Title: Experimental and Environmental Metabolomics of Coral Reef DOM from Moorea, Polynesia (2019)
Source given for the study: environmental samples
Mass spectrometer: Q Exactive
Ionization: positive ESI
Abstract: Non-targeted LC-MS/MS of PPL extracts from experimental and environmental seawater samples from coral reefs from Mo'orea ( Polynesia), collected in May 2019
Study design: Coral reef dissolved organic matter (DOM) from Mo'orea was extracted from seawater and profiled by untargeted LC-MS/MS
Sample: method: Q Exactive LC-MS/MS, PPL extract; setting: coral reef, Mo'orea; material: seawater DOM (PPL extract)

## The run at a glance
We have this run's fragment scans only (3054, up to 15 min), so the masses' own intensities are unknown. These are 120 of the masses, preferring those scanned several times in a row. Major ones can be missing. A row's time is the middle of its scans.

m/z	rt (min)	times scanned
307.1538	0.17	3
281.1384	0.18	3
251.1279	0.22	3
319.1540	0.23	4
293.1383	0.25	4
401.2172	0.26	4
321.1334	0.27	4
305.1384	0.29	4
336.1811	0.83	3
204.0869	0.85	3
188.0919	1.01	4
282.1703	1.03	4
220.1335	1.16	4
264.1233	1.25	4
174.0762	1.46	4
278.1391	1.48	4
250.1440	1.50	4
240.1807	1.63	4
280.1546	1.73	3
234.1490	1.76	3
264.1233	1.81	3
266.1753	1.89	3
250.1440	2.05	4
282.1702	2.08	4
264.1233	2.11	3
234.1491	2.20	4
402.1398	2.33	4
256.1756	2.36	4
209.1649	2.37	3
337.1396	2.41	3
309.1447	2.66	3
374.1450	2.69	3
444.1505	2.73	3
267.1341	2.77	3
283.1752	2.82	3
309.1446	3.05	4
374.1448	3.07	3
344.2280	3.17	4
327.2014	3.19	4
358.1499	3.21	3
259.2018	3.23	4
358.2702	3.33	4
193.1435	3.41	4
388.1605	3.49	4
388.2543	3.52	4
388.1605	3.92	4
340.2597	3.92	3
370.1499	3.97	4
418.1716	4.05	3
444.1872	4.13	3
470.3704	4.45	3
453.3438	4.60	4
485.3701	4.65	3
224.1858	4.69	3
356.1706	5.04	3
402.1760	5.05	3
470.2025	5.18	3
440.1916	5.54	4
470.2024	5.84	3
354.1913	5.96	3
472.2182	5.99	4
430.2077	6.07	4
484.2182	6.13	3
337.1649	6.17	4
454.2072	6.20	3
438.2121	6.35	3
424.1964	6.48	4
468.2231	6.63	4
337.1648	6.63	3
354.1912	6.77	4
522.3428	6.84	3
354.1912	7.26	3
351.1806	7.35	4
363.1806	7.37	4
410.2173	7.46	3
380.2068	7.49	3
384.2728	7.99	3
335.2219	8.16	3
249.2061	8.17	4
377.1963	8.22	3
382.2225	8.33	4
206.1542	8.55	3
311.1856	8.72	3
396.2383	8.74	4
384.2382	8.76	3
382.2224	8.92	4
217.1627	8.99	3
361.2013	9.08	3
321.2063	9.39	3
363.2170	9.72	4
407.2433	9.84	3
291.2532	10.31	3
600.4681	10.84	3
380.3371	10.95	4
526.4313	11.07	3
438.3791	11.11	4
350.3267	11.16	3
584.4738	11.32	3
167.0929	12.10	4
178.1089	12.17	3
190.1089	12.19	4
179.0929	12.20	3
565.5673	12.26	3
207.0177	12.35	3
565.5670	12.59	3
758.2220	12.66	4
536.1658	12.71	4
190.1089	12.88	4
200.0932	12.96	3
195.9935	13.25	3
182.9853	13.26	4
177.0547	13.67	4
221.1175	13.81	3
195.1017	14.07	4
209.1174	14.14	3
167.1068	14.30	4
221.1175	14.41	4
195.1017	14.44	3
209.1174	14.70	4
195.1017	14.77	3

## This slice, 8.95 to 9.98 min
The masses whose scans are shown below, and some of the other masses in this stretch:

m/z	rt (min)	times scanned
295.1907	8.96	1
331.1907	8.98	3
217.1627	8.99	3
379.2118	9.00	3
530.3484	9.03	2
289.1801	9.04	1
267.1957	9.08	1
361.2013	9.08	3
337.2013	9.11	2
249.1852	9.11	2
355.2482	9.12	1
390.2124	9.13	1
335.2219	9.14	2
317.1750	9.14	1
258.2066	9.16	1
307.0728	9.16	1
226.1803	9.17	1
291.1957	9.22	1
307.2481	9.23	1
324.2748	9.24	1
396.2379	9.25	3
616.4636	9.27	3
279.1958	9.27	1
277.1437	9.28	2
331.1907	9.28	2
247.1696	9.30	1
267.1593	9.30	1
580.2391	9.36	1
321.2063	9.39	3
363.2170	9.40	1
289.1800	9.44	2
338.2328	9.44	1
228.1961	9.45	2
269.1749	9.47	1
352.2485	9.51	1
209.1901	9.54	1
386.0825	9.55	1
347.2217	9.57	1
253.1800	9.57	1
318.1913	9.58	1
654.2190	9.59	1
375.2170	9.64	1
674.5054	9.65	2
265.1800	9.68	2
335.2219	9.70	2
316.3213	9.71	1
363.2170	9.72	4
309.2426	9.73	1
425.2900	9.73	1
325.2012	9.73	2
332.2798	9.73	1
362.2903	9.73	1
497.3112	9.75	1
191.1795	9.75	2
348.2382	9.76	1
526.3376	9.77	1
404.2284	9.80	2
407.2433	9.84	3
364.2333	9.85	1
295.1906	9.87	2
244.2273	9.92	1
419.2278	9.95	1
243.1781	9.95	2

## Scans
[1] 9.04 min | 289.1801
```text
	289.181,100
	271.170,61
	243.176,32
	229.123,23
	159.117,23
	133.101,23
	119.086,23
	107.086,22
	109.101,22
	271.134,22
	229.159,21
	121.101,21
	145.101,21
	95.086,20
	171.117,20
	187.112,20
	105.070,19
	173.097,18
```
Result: The ion is C18H25O3+. Confidence 0.99.
Assigned peaks:
95.086: C7H11+
105.070: C8H9+
107.086: C8H11+
109.101: C8H13+
119.086: C9H11+
121.101: C9H13+
133.101: C10H13+
145.101: C11H13+
159.117: C12H15+
171.117: C13H15+
173.097: C12H13O+
187.112: C13H15O+
229.123: C15H17O2+ (loss of C3H8O)
229.159: C16H21O+ (loss of C2H4O2)
243.176: C17H23O+ (loss of CH2O2)
271.170: C18H23O2+ (loss of H2O)
289.181: precursor

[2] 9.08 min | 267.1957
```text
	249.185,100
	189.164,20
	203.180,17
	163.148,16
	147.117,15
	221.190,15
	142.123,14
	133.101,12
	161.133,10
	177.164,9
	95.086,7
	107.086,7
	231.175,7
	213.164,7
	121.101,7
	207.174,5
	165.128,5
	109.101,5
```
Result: Likely formula C16H26O3 ([M+H]+, ion C16H27O3+). Confidence 0.96.
Assigned peaks:
95.086: C7H11+
107.086: C8H11+
109.101: C8H13+
121.101: C9H13+
133.101: C10H13+
147.117: C11H15+
161.133: C12H17+
163.148: C12H19+
165.128: C11H17O+
177.164: C13H21+ (loss of C3H6O3)
189.164: C14H21+ (loss of C2H6O3)
203.180: C15H23+ (loss of CH2O2 + H2O)
207.174: C14H23O+ (loss of C2H4O2)
213.164: C16H21+ (loss of 3 H2O)
221.190: C15H25O+ (loss of CH2O2)
231.175: C16H23O+ (loss of 2 H2O)
249.185: C16H25O2+ (loss of H2O)

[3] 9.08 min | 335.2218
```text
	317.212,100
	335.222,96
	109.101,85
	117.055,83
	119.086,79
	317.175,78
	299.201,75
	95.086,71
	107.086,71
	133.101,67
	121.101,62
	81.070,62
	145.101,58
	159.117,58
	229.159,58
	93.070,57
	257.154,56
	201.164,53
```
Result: The ion is C20H31O4+. Confidence 0.99.
Assigned peaks:
81.070: C6H9+
93.070: C7H9+
95.086: C7H11+
107.086: C8H11+
109.101: C8H13+
117.055: C5H9O3+
119.086: C9H11+
121.101: C9H13+
133.101: C10H13+
145.101: C11H13+
159.117: C12H15+
201.164: C15H21+
229.159: C16H21O+
257.154: C17H21O2+
299.201: C20H27O2+ (loss of 2 H2O)
317.212: C20H29O3+ (loss of H2O)
335.222: precursor

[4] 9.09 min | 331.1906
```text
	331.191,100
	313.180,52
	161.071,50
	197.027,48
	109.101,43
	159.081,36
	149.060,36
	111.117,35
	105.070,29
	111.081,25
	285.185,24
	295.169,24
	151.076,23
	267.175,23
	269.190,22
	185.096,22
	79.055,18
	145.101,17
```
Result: The ion is C20H27O4+. Confidence 1.00.
Assigned peaks:
79.055: C6H7+
105.070: C8H9+
109.101: C8H13+
111.081: C7H11O+
111.117: C8H15+
145.101: C11H13+
149.060: C9H9O2+
151.076: C9H11O2+
159.081: C11H11O+
185.096: C13H13O+
267.175: C19H23O+ (loss of CH2O2 + H2O)
269.190: C19H25O+ (loss of CH2O3)
285.185: C19H25O2+ (loss of CH2O2)
295.169: C20H23O2+ (loss of 2 H2O)
313.180: C20H25O3+ (loss of H2O)
331.191: precursor

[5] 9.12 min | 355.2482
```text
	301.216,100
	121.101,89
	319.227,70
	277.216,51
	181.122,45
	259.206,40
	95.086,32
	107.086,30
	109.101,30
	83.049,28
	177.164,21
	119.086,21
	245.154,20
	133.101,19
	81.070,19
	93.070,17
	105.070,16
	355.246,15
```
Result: Likely formula C20H34O5 ([M+H]+, ion C20H35O5+). Confidence 0.87.
Assigned peaks:
81.070: C6H9+
83.049: C5H7O+
93.070: C7H9+
95.086: C7H11+
105.070: C8H9+
107.086: C8H11+
109.101: C8H13+
119.086: C9H11+
121.101: C9H13+
133.101: C10H13+
177.164: C13H21+
181.122: C11H17O2+
259.206: C18H27O+
277.216: C18H29O2+ (loss of C2H6O3)
301.216: C20H29O2+ (loss of 3 H2O)
319.227: C20H31O3+ (loss of 2 H2O)
355.246: precursor

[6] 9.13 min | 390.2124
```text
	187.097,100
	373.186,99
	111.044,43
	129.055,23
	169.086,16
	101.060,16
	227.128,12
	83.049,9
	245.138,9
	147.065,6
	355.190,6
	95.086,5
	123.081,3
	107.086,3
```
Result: The ion is C18H32NO8+. Confidence 1.00. Class: Carboxylic acids and derivatives.
Assigned peaks:
83.049: C5H7O+
95.086: C7H11+
101.060: C5H9O2+
111.044: C6H7O2+
129.055: C6H9O3+
147.065: C6H11O4+
169.086: C9H13O3+
187.097: C9H15O4+
227.128: C12H19O4+
245.138: C12H21O5+
373.186: C18H29O8+ (loss of NH3)

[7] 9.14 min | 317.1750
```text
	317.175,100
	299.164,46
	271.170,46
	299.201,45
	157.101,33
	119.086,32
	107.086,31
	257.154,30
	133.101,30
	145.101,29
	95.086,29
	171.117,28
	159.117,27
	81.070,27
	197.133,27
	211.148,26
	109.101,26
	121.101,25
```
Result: The ion is C19H25O4+. Confidence 1.00.
Assigned peaks:
81.070: C6H9+
95.086: C7H11+
107.086: C8H11+
109.101: C8H13+
119.086: C9H11+
121.101: C9H13+
133.101: C10H13+
145.101: C11H13+
157.101: C12H13+
159.117: C12H15+
171.117: C13H15+
197.133: C15H17+
211.148: C16H19+
257.154: C17H21O2+ (loss of C2H4O2)
271.170: C18H23O2+ (loss of CH2O2)
299.164: C19H23O3+ (loss of H2O)
317.175: precursor

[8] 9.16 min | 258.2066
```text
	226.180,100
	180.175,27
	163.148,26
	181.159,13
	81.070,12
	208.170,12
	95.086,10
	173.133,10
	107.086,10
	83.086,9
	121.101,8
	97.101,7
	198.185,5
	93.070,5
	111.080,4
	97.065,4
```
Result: Likely formula C14H27NO3 ([M+H]+, ion C14H28NO3+). Confidence 0.99. Class: Fatty Acyls.
Chance of each structure for C14H27NO3 [M+H]+:
COC(=O)CCCCCCCCCCCC(N)=O (in silico): 0.09
14-amino-14-oxotetradecanoic acid, NC(=O)CCCCCCCCCCCCC(=O)O (in silico): 0.03
none of these: 0.88
Assigned peaks:
81.070: C6H9+
83.086: C6H11+
93.070: C7H9+
95.086: C7H11+
97.101: C7H13+
107.086: C8H11+
121.101: C9H13+
163.148: C12H19+
173.133: C13H17+
180.175: C12H22N+ (loss of C2H6O3)
181.159: C12H21O+ (loss of C2H7NO2)
198.185: C12H24NO+ (loss of C2H4O2)
208.170: C13H22NO+
226.180: C13H24NO2+ (loss of CH4O)

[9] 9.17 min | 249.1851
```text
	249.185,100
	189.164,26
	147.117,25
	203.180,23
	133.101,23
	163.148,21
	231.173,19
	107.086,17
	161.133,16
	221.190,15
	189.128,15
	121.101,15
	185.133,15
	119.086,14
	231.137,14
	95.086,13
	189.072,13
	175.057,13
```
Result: Comes out with scan 2, and together they fit one molecule, C16H26O3, as [M+H]+ there and [M+H-H2O]+ here. That would make the ion C16H25O2+.
Assigned peaks:
95.086: C7H11+
107.086: C8H11+
119.086: C9H11+
121.101: C9H13+
133.101: C10H13+
147.117: C11H15+
161.133: C12H17+ (loss of C4H8O2)
163.148: C12H19+ (loss of C4H6O2)
185.133: C14H17+
189.128: C13H17O+ (loss of C3H8O)
189.164: C14H21+ (loss of C2H4O2)
203.180: C15H23+ (loss of CH2O2)
221.190: C15H25O+ (loss of CO)
249.185: precursor

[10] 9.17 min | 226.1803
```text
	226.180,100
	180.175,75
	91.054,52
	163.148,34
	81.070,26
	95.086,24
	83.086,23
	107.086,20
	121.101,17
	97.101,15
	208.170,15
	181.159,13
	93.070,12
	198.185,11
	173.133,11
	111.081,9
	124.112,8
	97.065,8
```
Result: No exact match. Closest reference: Brassylic acid, O=C(O)CCCCCCCCCCCC(=O)O ([M+H-H2O]+ 227.1642), shifted by -0.9840 (+HN -O). Ion formula C13H24NO2+. Suggests O replaced by NH (such as acid to amide). The scaffold is a hypothesis.
Assigned peaks:
81.070: C6H9+
83.086: C6H11+
91.054: C7H7+
93.070: C7H9+
95.086: C7H11+
97.065: C6H9O+
97.101: C7H13+
107.086: C8H11+
111.081: C7H11O+
121.101: C9H13+
124.112: C8H14N+
163.148: C12H19+ (loss of CH5NO2)
173.133: C13H17+ (loss of 2 H2O + NH3)
180.175: C12H22N+ (loss of CH2O2)
181.159: C12H21O+ (loss of CH3NO)
208.170: C13H22NO+ (loss of H2O)
226.180: precursor

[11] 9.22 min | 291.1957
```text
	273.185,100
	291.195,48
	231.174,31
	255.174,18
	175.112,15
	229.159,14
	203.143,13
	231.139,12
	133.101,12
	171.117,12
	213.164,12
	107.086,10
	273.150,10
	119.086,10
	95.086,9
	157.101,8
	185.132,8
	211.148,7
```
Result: The ion is C18H27O3+. Confidence 1.00.
Assigned peaks:
95.086: C7H11+
107.086: C8H11+
119.086: C9H11+
133.101: C10H13+
157.101: C12H13+
171.117: C13H15+
175.112: C12H15O+
185.132: C14H17+
203.143: C14H19O+ (loss of C4H8O2)
211.148: C16H19+
213.164: C16H21+ (loss of C2H6O3)
229.159: C16H21O+ (loss of C2H6O2)
231.139: C15H19O2+ (loss of C3H8O)
231.174: C16H23O+ (loss of C2H4O2)
255.174: C18H23O+ (loss of 2 H2O)
273.185: C18H25O2+ (loss of H2O)
291.195: precursor

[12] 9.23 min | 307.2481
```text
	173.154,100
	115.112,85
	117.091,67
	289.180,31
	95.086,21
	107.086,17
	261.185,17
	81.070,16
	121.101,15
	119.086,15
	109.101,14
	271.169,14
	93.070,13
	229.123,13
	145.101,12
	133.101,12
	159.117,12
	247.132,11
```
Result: Likely formula C16H34O5 ([M+H]+, ion C16H35O5+). Confidence 0.99. Class: Organooxygen compounds.
Chance of each structure for C16H34O5 [M+H]+:
CCCCOCC(C)OCC(C)OCC(C)OCC(C)O: 0.09
2-[2-[2-(2-butoxypropoxy)propoxy]propoxy]propan-1-ol, CCCCOC(C)COC(C)COC(C)COC(C)CO: 0.03
none of these: 0.88
Assigned peaks:
81.070: C6H9+
93.070: C7H9+
95.086: C7H11+
107.086: C8H11+
109.101: C8H13+
115.112: C7H15O+
117.091: C6H13O2+
119.086: C9H11+
121.101: C9H13+
133.101: C10H13+
145.101: C11H13+
159.117: C12H15+
173.154: C10H21O2+

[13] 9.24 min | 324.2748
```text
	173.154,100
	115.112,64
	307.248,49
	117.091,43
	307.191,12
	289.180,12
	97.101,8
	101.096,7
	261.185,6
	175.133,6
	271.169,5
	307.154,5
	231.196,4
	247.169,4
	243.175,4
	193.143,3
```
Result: Elutes with scan 12, and the two masses fit one molecule, C16H34O5, as [M+H]+ there and [M+NH4]+ here. The ion is then C16H38NO5+.
Chance of each structure for C16H34O5 [M+NH4]+:
CCCCOCC(C)OCC(C)OCC(C)OCC(C)O: 0.45
3-[3-[3-(3-butoxypropoxy)propoxy]propoxy]propan-1-ol, CCCCOCCCOCCCOCCCOCCCO: 0.16
2-[2-[2-(2-butoxypropoxy)propoxy]propoxy]propan-1-ol, CCCCOC(C)COC(C)COC(C)COC(C)CO: 0.04
none of these: 0.35
Assigned peaks:
97.101: C7H13+
101.096: C6H13O+
115.112: C7H15O+
117.091: C6H13O2+
173.154: C10H21O2+
175.133: C9H19O3+
231.196: C13H27O3+
307.248: C16H35O5+ (loss of NH3)

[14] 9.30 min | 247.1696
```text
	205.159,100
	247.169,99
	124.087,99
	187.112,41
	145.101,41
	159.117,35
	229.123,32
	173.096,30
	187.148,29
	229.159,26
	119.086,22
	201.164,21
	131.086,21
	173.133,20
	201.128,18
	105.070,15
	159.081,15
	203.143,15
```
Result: The ion is C16H23O2+. Confidence 1.00.
Assigned peaks:
105.070: C8H9+
119.086: C9H11+
131.086: C10H11+
145.101: C11H13+
159.081: C11H11O+ (loss of C5H12O)
159.117: C12H15+ (loss of C4H8O2)
173.096: C12H13O+ (loss of C4H10O)
173.133: C13H17+ (loss of C3H6O2)
187.112: C13H15O+ (loss of C3H8O)
187.148: C14H19+ (loss of C2H4O2)
201.128: C14H17O+ (loss of C2H6O)
201.164: C15H21+ (loss of CH2O2)
203.143: C14H19O+ (loss of C2H4O)
205.159: C14H21O+ (loss of C2H2O)
229.159: C16H21O+ (loss of H2O)
247.169: precursor

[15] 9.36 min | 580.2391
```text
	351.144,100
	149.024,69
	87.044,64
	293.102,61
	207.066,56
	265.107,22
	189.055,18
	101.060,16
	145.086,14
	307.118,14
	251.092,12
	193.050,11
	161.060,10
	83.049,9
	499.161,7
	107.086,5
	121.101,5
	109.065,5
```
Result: Best ion formula, uncertain: C28H38NO12+. Confidence 0.77.
Assigned peaks:
83.049: C5H7O+
87.044: C4H7O2+
101.060: C5H9O2+
107.086: C8H11+
109.065: C7H9O+
121.101: C9H13+
145.086: C7H13O3+
149.024: C8H5O3+
161.060: C10H9O2+
189.055: C11H9O3+
193.050: C10H9O4+
207.066: C11H11O4+
251.092: C13H15O5+
265.107: C14H17O5+
293.102: C15H17O6+
307.118: C16H19O6+
351.144: C18H23O7+
499.161: C26H27O10+

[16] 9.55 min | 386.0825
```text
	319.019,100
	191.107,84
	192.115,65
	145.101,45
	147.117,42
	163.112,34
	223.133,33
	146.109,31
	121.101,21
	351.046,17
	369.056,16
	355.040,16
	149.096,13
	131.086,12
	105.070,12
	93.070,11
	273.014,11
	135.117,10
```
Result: Formula candidates: C14H16N3O10+ 0.66; C17H21ClNO5S+ 0.10. The first would be C14H15N3O10 as [M+H]+. If C14H16N3O10+: fragments: 369.056 C14H13N2O10+, 355.040 C13H11N2O10+, 351.046 C14H11N2O9+, 319.019 C13H7N2O8+, 191.107 C12H15O2+, 163.112 C11H15O+, 149.096 C10H13O+, 147.117 C11H15+, 145.101 C11H13+, 131.086 C10H11+, 121.101 C9H13+, 105.070 C8H9+, 93.070 C7H9+. Neutral losses: NH3 to 369.056, CH5N to 355.040, H2O + NH3 to 351.046.

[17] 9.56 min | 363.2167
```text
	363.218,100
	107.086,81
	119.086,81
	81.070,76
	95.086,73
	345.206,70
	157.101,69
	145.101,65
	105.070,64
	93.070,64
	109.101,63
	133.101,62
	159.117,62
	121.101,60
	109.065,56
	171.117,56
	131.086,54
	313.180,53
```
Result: Likely formula C21H30O5 ([M+H]+, ion C21H31O5+). Confidence 0.88.
Assigned peaks:
81.070: C6H9+
93.070: C7H9+
95.086: C7H11+
105.070: C8H9+
107.086: C8H11+
109.065: C7H9O+
109.101: C8H13+
119.086: C9H11+
121.101: C9H13+
131.086: C10H11+
133.101: C10H13+
145.101: C11H13+
157.101: C12H13+
159.117: C12H15+
171.117: C13H15+
313.180: C20H25O3+
345.206: C21H29O4+ (loss of H2O)
363.218: precursor

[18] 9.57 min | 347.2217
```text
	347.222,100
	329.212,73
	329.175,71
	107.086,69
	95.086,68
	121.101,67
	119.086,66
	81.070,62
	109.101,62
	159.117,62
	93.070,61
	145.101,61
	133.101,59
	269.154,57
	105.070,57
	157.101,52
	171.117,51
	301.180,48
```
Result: Likely formula C21H30O4 ([M+H]+, ion C21H31O4+). Confidence 0.83.
Assigned peaks:
81.070: C6H9+
93.070: C7H9+
95.086: C7H11+
105.070: C8H9+
107.086: C8H11+
109.101: C8H13+
119.086: C9H11+
121.101: C9H13+
133.101: C10H13+
145.101: C11H13+
157.101: C12H13+
159.117: C12H15+
171.117: C13H15+
269.154: C18H21O2+
301.180: C19H25O3+ (loss of C2H6O)
329.212: C21H29O3+ (loss of H2O)
347.222: precursor

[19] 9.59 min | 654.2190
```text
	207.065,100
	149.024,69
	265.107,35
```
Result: Likely formula C33H32O13 ([M+NH4]+, ion C33H36NO13+). Confidence 0.97. Class: Carboxylic acids and derivatives.
Assigned peaks:
149.024: C8H5O3+
207.065: C11H11O4+
265.107: C14H17O5+

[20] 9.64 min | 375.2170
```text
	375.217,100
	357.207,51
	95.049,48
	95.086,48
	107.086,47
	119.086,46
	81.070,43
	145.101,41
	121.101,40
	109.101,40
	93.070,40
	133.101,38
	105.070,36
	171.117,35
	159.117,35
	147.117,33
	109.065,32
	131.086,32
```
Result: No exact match. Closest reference: Corticosterone, CC12CCC(=O)C=C1CCC1C2C(O)CC2(C)C(C(=O)CO)CCC12 ([M+H]+ 347.2217), shifted by +27.9949 (+CO). Ion C22H31O5+, neutral C22H30O5. Treat the relationship as a lead only.
Assigned peaks:
81.070: C6H9+
93.070: C7H9+
95.049: C6H7O+
95.086: C7H11+
105.070: C8H9+
107.086: C8H11+
109.065: C7H9O+
119.086: C9H11+
121.101: C9H13+
131.086: C10H11+
133.101: C10H13+
145.101: C11H13+
147.117: C11H15+
159.117: C12H15+
171.117: C13H15+
375.217: precursor

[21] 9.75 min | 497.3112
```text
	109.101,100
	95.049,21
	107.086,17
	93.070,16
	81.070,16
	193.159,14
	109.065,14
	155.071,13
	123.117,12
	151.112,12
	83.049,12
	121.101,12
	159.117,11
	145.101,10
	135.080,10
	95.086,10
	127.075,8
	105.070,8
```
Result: Likely formula C27H44O8 ([M+H]+, ion C27H45O8+). Confidence 0.85.
Assigned peaks:
81.070: C6H9+
83.049: C5H7O+
93.070: C7H9+
95.049: C6H7O+
95.086: C7H11+
105.070: C8H9+
107.086: C8H11+
109.065: C7H9O+
109.101: C8H13+
121.101: C9H13+
123.117: C9H15+
127.075: C7H11O2+
135.080: C9H11O+
145.101: C11H13+
151.112: C10H15O+
155.071: C8H11O3+
159.117: C12H15+
193.159: C13H21O+

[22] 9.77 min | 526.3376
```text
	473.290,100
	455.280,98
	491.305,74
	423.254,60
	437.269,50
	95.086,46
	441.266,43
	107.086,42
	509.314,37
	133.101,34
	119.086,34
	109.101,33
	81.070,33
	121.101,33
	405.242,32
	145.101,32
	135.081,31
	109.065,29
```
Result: The ion is C28H48NO8+. Confidence 1.00.
Assigned peaks:
81.070: C6H9+
95.086: C7H11+
107.086: C8H11+
109.065: C7H9O+
109.101: C8H13+
119.086: C9H11+
121.101: C9H13+
133.101: C10H13+
135.081: C9H11O+
145.101: C11H13+
423.254: C27H35O4+
437.269: C28H37O4+
455.280: C28H39O5+
473.290: C28H41O6+ (loss of 2 H2O + NH3)

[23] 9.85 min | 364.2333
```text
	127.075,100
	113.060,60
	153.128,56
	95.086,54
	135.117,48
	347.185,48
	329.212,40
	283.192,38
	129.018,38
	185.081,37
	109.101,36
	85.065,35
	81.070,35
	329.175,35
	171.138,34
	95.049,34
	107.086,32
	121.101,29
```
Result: Likely formula C17H30O7 ([M+NH4]+, ion C17H34NO7+). Confidence 0.96.
Assigned peaks:
81.070: C6H9+
85.065: C5H9O+
95.049: C6H7O+
95.086: C7H11+
107.086: C8H11+
109.101: C8H13+
113.060: C6H9O2+
121.101: C9H13+
127.075: C7H11O2+
129.018: C5H5O4+
135.117: C10H15+
153.128: C10H17O+
171.138: C10H19O2+
185.081: C9H13O4+
283.192: C16H27O4+

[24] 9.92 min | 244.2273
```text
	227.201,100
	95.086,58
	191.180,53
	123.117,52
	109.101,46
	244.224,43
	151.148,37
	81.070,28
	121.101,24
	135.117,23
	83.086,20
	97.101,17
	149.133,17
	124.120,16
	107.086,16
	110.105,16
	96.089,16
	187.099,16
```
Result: The ion is C14H30NO2+. Confidence 1.00.
Assigned peaks:
81.070: C6H9+
83.086: C6H11+
95.086: C7H11+
97.101: C7H13+
107.086: C8H11+
109.101: C8H13+
121.101: C9H13+
123.117: C9H15+
149.133: C11H17+
151.148: C11H19+
191.180: C14H23+ (loss of 2 H2O + NH3)
227.201: C14H27O2+ (loss of NH3)

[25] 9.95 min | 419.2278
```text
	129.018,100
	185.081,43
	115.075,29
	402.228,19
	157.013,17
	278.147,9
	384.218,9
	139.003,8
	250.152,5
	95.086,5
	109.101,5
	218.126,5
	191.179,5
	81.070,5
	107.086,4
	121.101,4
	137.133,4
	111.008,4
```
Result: Likely formula C20H34O9 ([M+H]+, ion C20H35O9+). Confidence 0.96. Class: Carboxylic acids and derivatives.
Chance of each structure for C20H34O9 [M+H]+:
CCCCOC(=O)COC(=O)CC(O)(CC(=O)OCCCC)C(=O)OCCCC: 0.09
CCCCOC(=O)COC(=O)C(O)(CC(=O)OCCCC)CC(=O)OCCCC: 0.07
none of these: 0.84
Assigned peaks:
81.070: C6H9+
95.086: C7H11+
107.086: C8H11+
109.101: C8H13+
115.075: C6H11O2+
121.101: C9H13+
129.018: C5H5O4+
157.013: C6H5O5+
185.081: C9H13O4+
191.179: C14H23+

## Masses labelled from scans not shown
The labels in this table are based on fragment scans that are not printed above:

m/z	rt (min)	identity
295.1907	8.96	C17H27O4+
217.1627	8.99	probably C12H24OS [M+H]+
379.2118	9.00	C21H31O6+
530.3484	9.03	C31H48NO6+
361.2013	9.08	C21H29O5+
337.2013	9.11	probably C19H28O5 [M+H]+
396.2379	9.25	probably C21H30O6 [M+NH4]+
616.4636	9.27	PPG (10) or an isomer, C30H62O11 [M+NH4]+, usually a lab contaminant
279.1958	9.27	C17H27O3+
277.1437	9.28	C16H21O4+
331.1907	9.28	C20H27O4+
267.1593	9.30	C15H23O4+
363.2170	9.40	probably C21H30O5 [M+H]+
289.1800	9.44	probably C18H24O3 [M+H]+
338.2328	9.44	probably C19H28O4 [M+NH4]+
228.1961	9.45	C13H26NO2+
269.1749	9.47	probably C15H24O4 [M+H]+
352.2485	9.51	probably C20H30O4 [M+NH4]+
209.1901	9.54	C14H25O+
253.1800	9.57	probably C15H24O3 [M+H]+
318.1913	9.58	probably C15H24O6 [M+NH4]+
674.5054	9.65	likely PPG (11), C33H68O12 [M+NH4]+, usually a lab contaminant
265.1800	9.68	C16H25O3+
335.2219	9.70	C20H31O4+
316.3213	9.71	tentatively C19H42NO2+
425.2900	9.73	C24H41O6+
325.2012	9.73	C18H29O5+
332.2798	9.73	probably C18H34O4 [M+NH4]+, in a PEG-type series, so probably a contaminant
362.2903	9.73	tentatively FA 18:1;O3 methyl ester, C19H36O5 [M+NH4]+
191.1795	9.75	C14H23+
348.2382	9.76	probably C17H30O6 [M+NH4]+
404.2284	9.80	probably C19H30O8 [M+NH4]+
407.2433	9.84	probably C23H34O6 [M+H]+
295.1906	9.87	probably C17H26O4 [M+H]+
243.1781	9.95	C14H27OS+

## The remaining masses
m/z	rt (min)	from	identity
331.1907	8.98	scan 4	C20H27O4+
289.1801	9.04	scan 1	C18H25O3+
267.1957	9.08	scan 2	probably C16H26O3 [M+H]+
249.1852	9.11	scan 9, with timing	probably [M+H-H2O]+ of the molecule that gives 267.1957 (C16H26O3)
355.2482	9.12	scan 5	probably C20H34O5 [M+H]+
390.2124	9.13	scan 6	C18H32NO8+
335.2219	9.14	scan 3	C20H31O4+
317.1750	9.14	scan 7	C19H25O4+
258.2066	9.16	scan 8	probably C14H27NO3 [M+H]+
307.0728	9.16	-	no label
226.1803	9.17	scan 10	C13H24NO2+
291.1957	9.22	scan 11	C18H27O3+
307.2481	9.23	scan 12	probably C16H34O5 [M+H]+
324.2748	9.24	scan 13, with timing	probably [M+NH4]+ of the molecule that gives 307.2481 (C16H34O5)
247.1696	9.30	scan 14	C16H23O2+
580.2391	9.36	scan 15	tentatively C28H38NO12+
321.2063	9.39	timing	probably [M+H]+ of the molecule that gives 338.2328 (C19H28O4)
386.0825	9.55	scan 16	no label
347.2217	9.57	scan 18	probably C21H30O4 [M+H]+
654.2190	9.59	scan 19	probably C33H32O13 [M+NH4]+
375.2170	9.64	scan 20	probably C22H30O5 [M+H]+
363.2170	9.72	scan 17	probably C21H30O5 [M+H]+
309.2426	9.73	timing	probably [M+H-2H2O]+ of the molecule that gives 362.2903 (tentatively FA 18:1;O3 methyl ester)
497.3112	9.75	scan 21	probably C27H44O8 [M+H]+
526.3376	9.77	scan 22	C28H48NO8+
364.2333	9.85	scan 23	probably C17H30O7 [M+NH4]+
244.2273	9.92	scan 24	C14H30NO2+, in a PEG-type series, so probably a contaminant
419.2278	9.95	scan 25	probably C20H34O9 [M+H]+

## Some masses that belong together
- At 9.08 min, 2 masses probably come from one molecule, C16H26O3: 267.1957 [M+H]+ and 249.1852 [M+H-H2O]+.
- At 9.23 min, 2 masses probably come from one molecule, C16H34O5: 307.2481 [M+H]+ and 324.2748 [M+NH4]+.
- At 9.44 min, 2 masses probably come from one molecule, C19H28O4: 338.2328 [M+NH4]+ and 321.2063 [M+H]+.
- At 9.73 min, 2 masses probably come from one molecule, tentatively FA 18:1;O3 methyl ester (C19H36O5): 362.2903 [M+NH4]+ and 309.2426 [M+H-2H2O]+.